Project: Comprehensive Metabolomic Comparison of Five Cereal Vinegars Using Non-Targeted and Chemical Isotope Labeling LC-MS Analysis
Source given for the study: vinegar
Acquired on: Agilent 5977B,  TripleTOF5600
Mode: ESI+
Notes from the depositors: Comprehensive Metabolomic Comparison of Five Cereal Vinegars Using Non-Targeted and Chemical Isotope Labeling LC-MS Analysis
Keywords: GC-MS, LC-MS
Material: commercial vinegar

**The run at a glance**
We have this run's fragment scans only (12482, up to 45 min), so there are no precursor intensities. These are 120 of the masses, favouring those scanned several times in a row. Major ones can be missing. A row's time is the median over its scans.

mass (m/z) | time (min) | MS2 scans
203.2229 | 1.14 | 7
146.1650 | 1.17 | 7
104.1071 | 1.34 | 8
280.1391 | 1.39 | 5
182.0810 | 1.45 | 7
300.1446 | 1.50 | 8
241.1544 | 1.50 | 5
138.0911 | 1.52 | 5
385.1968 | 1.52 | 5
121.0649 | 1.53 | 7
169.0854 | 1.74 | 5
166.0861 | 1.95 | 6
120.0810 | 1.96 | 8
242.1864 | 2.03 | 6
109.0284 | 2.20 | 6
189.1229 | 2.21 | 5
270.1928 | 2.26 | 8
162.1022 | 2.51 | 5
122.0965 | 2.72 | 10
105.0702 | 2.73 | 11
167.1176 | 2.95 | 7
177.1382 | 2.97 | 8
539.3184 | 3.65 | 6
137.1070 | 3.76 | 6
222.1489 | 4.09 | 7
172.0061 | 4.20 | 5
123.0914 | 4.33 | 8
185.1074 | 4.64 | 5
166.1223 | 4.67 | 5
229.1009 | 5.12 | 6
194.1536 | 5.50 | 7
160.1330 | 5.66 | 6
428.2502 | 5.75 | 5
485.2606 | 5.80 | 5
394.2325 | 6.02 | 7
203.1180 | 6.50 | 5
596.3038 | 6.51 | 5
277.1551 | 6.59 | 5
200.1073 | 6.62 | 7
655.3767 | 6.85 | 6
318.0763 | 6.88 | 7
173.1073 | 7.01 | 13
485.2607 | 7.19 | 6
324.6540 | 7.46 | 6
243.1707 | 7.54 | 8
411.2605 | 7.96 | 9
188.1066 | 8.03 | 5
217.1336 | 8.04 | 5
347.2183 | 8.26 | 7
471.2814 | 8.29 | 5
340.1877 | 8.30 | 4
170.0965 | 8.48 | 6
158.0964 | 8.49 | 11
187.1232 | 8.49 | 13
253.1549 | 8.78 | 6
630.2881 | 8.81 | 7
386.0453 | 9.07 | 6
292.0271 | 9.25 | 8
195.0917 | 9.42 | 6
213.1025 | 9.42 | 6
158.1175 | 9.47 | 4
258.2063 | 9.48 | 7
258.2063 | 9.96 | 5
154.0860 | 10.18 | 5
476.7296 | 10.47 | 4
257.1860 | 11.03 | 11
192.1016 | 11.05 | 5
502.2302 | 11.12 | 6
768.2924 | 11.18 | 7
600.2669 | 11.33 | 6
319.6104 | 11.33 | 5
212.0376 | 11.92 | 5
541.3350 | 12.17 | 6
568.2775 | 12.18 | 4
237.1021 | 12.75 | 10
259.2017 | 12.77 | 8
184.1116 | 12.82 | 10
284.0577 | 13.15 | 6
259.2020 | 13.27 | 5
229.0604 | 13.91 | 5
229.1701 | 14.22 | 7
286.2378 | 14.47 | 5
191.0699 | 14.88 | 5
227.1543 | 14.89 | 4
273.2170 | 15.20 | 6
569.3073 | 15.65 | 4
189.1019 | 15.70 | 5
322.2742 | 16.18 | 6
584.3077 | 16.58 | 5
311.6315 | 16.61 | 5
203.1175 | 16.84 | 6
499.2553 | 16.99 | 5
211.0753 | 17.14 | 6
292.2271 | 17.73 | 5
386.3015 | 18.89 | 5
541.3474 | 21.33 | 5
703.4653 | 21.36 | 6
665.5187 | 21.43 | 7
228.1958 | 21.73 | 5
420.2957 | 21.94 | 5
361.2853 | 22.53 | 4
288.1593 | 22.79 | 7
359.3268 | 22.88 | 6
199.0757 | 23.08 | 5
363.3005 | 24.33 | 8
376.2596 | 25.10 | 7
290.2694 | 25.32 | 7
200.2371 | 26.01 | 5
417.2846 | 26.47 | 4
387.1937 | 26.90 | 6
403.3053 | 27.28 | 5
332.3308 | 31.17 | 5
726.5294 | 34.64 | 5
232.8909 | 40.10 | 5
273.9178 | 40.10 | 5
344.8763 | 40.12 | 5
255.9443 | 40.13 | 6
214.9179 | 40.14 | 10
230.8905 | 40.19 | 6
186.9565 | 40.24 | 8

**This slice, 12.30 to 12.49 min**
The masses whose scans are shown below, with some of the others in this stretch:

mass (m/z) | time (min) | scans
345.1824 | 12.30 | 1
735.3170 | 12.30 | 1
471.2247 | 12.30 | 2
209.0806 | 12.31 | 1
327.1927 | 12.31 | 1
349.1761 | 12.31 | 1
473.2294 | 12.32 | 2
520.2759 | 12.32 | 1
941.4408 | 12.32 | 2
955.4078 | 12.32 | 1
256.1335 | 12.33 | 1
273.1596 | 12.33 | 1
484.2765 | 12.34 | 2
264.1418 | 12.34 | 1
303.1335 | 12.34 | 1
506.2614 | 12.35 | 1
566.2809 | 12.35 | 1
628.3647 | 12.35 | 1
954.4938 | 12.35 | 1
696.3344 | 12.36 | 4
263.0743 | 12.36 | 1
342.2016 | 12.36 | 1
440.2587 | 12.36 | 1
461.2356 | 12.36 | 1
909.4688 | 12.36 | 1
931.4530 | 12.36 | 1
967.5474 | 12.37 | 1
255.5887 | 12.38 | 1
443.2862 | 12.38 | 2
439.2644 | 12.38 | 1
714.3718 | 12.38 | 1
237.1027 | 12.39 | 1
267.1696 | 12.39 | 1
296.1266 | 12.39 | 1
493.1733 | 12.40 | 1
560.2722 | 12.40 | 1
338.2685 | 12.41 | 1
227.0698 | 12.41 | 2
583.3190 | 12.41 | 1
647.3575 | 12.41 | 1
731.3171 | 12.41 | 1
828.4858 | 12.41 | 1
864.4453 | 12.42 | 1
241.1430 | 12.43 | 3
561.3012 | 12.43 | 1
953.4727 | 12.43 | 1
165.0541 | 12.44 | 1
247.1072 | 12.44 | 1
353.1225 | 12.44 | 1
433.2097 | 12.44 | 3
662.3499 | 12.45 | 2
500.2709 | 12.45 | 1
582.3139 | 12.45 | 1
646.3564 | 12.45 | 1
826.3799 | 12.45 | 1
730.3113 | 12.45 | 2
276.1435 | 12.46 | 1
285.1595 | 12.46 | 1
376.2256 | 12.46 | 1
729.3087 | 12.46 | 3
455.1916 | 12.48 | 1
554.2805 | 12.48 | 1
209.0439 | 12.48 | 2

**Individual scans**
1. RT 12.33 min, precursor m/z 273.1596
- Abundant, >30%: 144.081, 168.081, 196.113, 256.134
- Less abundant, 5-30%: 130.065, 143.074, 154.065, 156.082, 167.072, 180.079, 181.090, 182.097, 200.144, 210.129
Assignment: C16H21N2O2+; most likely C16H20N2O2 as [M+H]+. No structure assigned. Confidence 0.98.
Assigned peaks: 130.065 = C9H8N+ | 143.074 = C10H9N+• | 144.081 = C10H10N+ | 154.065 = C11H8N+ | 156.082 = C11H10N+ | 167.072 = C12H9N+• | 168.081 = C12H10N+ | 181.090 = C13H11N+• | 182.097 = C13H12N+ (C3H9NO2 lost) | 196.113 = C14H14N+ (C2H7NO2 lost) | 200.144 = C14H18N+ (C2H3NO2 lost) | 210.129 = C15H16N+ (CH5NO2 lost) | 256.134 = C16H18NO2+ (NH3 lost)
Ranked candidates for C16H20N2O2 [M+H]+: CC(C)CC1NC(C(=O)O)Cc2c1[nH]c1ccccc21 (0.16) | CCCCC1NC(C(=O)O)Cc2c1[nH]c1ccccc21 (0.06) | CC(C)=CCc1[nH]c2ccccc2c1CC(N)C(=O)O (0.04) | other (0.74)

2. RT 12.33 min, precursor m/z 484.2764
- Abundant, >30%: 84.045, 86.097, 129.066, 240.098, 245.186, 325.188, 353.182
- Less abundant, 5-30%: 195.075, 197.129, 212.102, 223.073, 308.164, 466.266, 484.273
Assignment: C22H38N5O7+; most likely C22H37N5O7 as [M+H]+. No structure assigned. Confidence 0.84.
Assigned peaks: 84.045 = C4H6NO+ | 86.097 = C5H12N+ | 129.066 = C5H9N2O2+ | 197.129 = C10H17N2O2+ | 212.102 = C9H14N3O3+ | 223.073 = C10H11N2O4+ | 240.098 = C10H14N3O4+ | 245.186 = C12H25N2O3+ | 308.164 = C20H22NO2+ | 325.188 = C15H25N4O4+ | 353.182 = C16H25N4O5+ | 466.266 = C22H36N5O6+ (H2O lost) | 484.273 = precursor
Ranked candidates for C22H37N5O7 [M+H]+: CCC(C)C(NC(=O)C(NC(=O)C(CCC(N)=O)NC(=O)C1CCC(=O)N1)C(C)CC)C(=O)O (in silico) (0.06) | CCC(C)C(NC(=O)C(CCC(N)=O)NC(=O)C1CCC(=O)N1)C(=O)NC(CC(C)C)C(=O)O (in silico) (0.04) | other (0.90)

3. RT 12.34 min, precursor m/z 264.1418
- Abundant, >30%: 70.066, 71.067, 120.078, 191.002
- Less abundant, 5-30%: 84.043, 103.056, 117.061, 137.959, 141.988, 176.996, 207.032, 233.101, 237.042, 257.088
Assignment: Tentative composition C14H19N2O3+. The selected precursor is its M+1 isotope peak.

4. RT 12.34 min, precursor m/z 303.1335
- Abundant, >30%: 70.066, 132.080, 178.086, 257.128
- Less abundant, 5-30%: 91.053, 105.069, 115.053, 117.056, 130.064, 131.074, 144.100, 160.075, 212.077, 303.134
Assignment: C16H19N2O4+; most likely C16H18N2O4 as [M+H]+. No structure assigned. Confidence 0.99. Class: Carboxylic acids and derivatives.
Assigned peaks: 70.066 = C4H8N+ | 105.069 = C8H9+ | 117.056 = C5H9O3+ | 160.075 = C10H10NO+ | 178.086 = C10H12NO2+ | 257.128 = C15H17N2O2+ (CH2O2 lost) | 303.134 = precursor
Ranked candidates for C16H18N2O4 [M+H]+: O=C(O)CN1C(=O)C2CCCN2C(=O)C1Cc1ccccc1 (in silico) (0.16) | other (0.84)

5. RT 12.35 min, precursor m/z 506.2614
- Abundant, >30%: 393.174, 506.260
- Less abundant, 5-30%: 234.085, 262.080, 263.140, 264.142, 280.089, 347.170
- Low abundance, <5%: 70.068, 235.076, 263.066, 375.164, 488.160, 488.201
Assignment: Elutes with scan 2, and the two masses fit one molecule, C22H37N5O7, as [M+H]+ there and [M+Na]+ here. The ion is then C22H37N5NaO7+.
Assigned peaks: 235.076 = C16H11O2+ | 375.164 = C16H24N4NaO5+ | 393.174 = C16H26N4NaO6+ | 506.260 = precursor

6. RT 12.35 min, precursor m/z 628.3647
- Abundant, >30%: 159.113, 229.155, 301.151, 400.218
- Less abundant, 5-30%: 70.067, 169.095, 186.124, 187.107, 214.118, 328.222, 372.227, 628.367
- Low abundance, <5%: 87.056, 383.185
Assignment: C28H50N7O9+; most likely C28H49N7O9 as [M+H]+. No structure assigned. Confidence 0.97.
Assigned peaks: 87.056 = C3H7N2O+ | 159.113 = C7H15N2O2+ | 186.124 = C8H16N3O2+ | 229.155 = C11H21N2O3+ | 628.367 = precursor

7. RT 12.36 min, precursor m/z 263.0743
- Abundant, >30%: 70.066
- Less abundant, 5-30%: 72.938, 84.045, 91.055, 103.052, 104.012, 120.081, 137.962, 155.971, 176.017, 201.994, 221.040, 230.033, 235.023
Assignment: Fragments with one fitting formula: 91.055 C7H7+, 84.045 C4H6NO+, 70.066 C4H8N+. Commonly read as 91.055 (benzyl or tropylium), 84.045 (glutamate or glutamine fragment), 70.066 (proline immonium), though other structures fit.

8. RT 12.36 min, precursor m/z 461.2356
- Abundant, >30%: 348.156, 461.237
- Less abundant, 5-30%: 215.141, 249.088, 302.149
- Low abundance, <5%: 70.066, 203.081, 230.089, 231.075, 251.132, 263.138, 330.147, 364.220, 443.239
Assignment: C21H34N4NaO6+; most likely C21H34N4O6 as [M+Na]+. No structure assigned. Confidence 0.86.
Assigned peaks: 231.075 = C10H12N2NaO3+ | 364.220 = C17H31N3NaO4+ (C4H3NO2 lost) | 461.237 = precursor
Ranked candidates for C21H34N4O6 [M+Na]+: CCC(C)C(NC(=O)C(NC(=O)C1CCCN1C(=O)C1CCC(=O)N1)C(C)C)C(=O)O (in silico) (0.06) | CC(C)CC(NC(=O)C(NC(=O)C1CCCN1C(=O)C1CCC(=O)N1)C(C)C)C(=O)O (in silico) (0.05) | other (0.89)

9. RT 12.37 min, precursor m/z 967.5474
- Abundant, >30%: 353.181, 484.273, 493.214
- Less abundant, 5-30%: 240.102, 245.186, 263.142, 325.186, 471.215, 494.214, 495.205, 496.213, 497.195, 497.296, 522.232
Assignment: Comes out with scan 2, and together they fit one molecule, C22H37N5O7, as [M+H]+ there and [2M+H]+ here. The ion is then C44H75N10O14+.
Assigned peaks: 240.102 = C15H14NO2+ | 245.186 = C12H25N2O3+ | 263.142 = C17H17N3+•

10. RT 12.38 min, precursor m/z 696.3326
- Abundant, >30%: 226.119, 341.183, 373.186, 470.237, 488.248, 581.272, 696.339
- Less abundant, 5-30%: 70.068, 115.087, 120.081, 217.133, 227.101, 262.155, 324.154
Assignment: C34H46N7O9+; most likely C34H45N7O9 as [M+H]+. No structure assigned. Confidence 0.97.
Assigned peaks: 115.087 = C5H11N2O+ | 120.081 = C8H10N+ | 217.133 = C13H17N2O+ | 226.119 = C10H16N3O3+ | 262.155 = C14H20N3O2+ | 581.272 = C29H37N6O7+ | 696.339 = precursor
Ranked candidates for C34H45N7O9 [M+H]+: NC(=O)CCC(NC(=O)C1CCCN1C(=O)C(Cc1ccccc1)NC(=O)C1CCCN1C(=O)C1CCC(=O)N1)C(=O)N1CCCC1C(=O)O (in silico) (0.18) | other (0.82)

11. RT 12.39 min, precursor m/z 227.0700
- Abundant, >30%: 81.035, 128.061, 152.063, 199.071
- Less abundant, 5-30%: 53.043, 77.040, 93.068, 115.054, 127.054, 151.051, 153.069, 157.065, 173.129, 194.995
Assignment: C14H11O3+; most likely C14H10O3 as [M+H]+. No structure assigned.

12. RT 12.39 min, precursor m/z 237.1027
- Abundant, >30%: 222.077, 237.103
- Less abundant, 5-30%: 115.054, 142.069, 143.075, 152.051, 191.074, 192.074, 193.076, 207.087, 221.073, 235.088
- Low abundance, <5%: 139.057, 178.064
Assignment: Tentative composition C15H13N2O+. This spectrum alone may not be enough to confirm it.

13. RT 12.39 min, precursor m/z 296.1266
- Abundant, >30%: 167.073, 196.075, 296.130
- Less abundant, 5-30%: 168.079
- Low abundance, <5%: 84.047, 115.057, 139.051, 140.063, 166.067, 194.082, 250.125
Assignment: Tentative composition C18H18NO3+. Confidence 0.68.
Assigned peaks: 167.073 = C12H9N+• | 196.075 = C13H10NO+ | 296.130 = precursor

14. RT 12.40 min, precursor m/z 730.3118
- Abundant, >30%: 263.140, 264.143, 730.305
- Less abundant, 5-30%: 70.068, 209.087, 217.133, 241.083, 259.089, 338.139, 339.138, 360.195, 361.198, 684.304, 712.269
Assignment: Formula candidates: C43H44N3O8+, score 0.09.

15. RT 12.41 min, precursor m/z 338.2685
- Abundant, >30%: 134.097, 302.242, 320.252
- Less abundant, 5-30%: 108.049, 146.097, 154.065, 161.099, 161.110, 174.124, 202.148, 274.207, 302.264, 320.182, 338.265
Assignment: Tentative composition C20H36NO3+. Some main peaks are unassigned, so the spectrum may be mixed.

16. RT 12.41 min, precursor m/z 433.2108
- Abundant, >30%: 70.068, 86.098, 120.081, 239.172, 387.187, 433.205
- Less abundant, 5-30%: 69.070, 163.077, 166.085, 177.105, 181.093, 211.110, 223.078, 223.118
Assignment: Fragments with one fitting formula: 120.081 C8H10N+, 69.070 C5H9+. Commonly read as 120.081 (phenylalanine immonium), though other structures fit.

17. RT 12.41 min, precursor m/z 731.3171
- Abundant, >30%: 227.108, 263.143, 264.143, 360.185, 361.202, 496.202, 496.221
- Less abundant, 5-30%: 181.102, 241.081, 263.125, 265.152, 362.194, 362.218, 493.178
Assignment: Formula candidates: C40H47N2O11+, score 0.29.

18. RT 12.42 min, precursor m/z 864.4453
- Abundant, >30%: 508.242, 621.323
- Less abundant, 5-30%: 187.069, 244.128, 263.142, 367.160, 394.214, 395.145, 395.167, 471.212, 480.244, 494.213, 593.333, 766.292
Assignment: Tentative composition C39H62N9O13+. Confidence 0.52.

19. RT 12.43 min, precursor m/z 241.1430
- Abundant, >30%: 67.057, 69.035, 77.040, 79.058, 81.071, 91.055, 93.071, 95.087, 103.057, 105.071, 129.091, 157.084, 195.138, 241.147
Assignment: Mass differences fit CH2O2 to 195.138. Fragments with one fitting formula: 105.071 C8H9+, 95.087 C7H11+, 93.071 C7H9+, 91.055 C7H7+, 69.035 C4H5O+. Commonly read as 91.055 (benzyl or tropylium), though other structures fit.

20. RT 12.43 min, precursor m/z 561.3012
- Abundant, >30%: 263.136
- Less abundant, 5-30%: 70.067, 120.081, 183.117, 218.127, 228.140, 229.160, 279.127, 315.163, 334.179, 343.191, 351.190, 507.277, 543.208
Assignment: Fragments with one fitting formula: 120.081 C8H10N+.

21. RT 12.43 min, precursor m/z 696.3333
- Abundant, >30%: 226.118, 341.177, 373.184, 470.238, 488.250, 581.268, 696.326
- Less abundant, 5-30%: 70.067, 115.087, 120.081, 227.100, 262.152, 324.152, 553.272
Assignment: Fragments with one fitting formula: 120.081 C8H10N+, 115.087 C5H11N2O+.

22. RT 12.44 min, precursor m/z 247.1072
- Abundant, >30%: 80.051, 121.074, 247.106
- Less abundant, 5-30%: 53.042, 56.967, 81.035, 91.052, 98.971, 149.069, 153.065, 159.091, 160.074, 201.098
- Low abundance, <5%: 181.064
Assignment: C13H15N2O3+; most likely C13H14N2O3 as [M+H]+. No structure assigned.

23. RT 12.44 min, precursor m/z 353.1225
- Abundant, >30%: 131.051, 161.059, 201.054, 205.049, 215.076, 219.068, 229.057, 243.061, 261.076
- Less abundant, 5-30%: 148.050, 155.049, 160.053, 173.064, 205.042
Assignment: Tentative composition C17H21O8+.

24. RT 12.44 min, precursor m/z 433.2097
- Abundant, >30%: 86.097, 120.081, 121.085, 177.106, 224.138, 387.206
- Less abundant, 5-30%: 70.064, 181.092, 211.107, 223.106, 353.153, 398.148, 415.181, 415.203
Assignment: Mass differences fit H2O to 415.203, CH2O2 to 387.206. Fragments with one fitting formula: 120.081 C8H10N+, 86.097 C5H12N+. Commonly read as 120.081 (phenylalanine immonium), 86.097 (leucine or isoleucine immonium), though other structures fit.

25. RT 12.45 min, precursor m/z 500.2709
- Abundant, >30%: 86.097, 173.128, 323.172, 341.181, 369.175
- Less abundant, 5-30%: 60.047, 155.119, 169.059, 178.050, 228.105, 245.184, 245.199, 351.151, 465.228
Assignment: Fragments with one fitting formula: 155.119 C8H15N2O+, 86.097 C5H12N+. Commonly read as 86.097 (leucine or isoleucine immonium), though other structures fit.

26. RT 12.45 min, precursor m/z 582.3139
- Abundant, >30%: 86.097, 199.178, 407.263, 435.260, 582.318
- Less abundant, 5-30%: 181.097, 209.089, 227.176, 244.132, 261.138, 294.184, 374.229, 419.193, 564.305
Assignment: Fragments with one fitting formula: 86.097 C5H12N+. Commonly read as 86.097 (leucine or isoleucine immonium), though other structures fit.

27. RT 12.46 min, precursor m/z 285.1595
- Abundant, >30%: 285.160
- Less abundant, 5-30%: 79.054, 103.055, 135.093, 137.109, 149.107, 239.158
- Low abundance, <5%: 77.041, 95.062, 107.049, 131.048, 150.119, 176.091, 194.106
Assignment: Fragments with one fitting formula: 103.055 C8H7+, 79.054 C6H7+.

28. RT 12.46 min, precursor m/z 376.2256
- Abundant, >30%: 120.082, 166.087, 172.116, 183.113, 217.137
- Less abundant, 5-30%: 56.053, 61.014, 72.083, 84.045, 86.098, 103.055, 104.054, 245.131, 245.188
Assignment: Tentative composition C17H34N3O4S+. Confidence 0.51.
Assigned peaks: 84.045 = C4H6NO+ | 103.055 = C8H7+ | 104.054 = C4H10NS+ | 120.082 = C8H10N+ | 166.087 = C9H12NO2+ | 172.116 = C9H18NS+ | 183.113 = C9H15N2O2+ | 217.137 = C10H21N2OS+ | 245.131 = C11H21N2O2S+ | 245.188 = C12H25N2O3+
Ranked candidates for C17H33N3O4S [M+H]+: Met-Leu-Leu, CSCCC(N)C(=O)NC(CC(C)C)C(=O)NC(CC(C)C)C(=O)O (0.08) | Met-Ile-Leu, CCC(C)C(NC(=O)C(N)CCSC)C(=O)NC(CC(C)C)C(=O)O (0.06) | other (0.86)

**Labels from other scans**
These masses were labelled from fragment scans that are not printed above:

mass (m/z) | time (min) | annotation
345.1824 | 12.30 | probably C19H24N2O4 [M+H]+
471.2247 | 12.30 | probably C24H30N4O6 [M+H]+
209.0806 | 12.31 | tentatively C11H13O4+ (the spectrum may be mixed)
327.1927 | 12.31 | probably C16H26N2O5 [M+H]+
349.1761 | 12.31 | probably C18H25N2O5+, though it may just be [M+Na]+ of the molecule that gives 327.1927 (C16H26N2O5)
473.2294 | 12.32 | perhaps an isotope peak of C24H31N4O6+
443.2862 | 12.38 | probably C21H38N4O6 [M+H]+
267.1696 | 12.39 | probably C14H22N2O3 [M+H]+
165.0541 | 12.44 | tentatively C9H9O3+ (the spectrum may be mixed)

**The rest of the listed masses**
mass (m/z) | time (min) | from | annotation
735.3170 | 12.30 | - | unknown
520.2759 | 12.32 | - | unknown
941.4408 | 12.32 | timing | probably [2M+H]+ of the molecule that gives 471.2247 (C24H30N4O6)
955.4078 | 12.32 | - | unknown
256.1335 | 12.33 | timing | probably [M+H-NH3]+ of the molecule that gives 273.1596 (C16H20N2O2)
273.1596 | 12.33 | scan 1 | probably C16H20N2O2 [M+H]+
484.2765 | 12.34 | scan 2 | probably C22H37N5O7 [M+H]+
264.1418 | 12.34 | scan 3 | perhaps an isotope peak of C14H19N2O3+
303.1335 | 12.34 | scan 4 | probably C16H18N2O4 [M+H]+
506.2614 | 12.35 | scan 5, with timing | probably [M+Na]+ of the molecule that gives 484.2765 (C22H37N5O7)
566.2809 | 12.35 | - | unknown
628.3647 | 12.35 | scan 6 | probably C28H49N7O9 [M+H]+
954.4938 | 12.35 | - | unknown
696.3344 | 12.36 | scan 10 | probably C34H45N7O9 [M+H]+
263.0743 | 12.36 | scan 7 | unknown
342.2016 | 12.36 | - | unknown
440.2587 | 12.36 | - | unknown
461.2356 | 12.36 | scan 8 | probably C21H34N4O6 [M+Na]+
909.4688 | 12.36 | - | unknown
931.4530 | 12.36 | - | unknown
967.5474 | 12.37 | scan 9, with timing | probably [2M+H]+ of the molecule that gives 484.2765 (C22H37N5O7)
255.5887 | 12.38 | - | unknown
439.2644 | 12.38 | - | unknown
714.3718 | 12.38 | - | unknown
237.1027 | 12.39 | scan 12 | tentatively C15H13N2O+
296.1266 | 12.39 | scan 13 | tentatively C18H18NO3+
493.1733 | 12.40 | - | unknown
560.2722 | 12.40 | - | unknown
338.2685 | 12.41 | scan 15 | tentatively C20H36NO3+ (the spectrum may be mixed)
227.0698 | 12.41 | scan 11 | probably C14H10O3 [M+H]+
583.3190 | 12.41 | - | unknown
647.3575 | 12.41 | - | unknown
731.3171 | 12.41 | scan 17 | unknown
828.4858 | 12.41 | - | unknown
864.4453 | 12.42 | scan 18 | tentatively C39H62N9O13+
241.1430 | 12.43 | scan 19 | unknown
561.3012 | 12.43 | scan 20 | unknown
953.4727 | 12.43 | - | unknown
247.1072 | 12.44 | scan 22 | probably C13H14N2O3 [M+H]+
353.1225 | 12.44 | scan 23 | tentatively C17H21O8+
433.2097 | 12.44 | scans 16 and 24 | unknown
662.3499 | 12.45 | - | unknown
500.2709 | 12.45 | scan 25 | unknown
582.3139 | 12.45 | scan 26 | unknown
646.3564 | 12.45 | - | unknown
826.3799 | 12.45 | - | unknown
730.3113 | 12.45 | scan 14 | unknown
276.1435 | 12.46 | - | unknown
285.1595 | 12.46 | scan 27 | unknown
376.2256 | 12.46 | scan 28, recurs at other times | tentatively C17H34N3O4S+ (perhaps background, or a peak's tail)
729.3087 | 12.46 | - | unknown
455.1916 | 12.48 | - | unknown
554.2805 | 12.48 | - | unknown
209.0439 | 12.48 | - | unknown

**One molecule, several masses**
- At 12.30 min, 2 masses probably come from one molecule, C24H30N4O6: 471.2247 [M+H]+ and 941.4408 [2M+H]+.
- At 12.33 min, 2 masses probably come from one molecule, C16H20N2O2: 273.1596 [M+H]+ and 256.1335 [M+H-NH3]+.
- At 12.34 min, 3 masses probably come from one molecule, C22H37N5O7: 484.2765 [M+H]+, 506.2614 [M+Na]+ and 967.5474 [2M+H]+.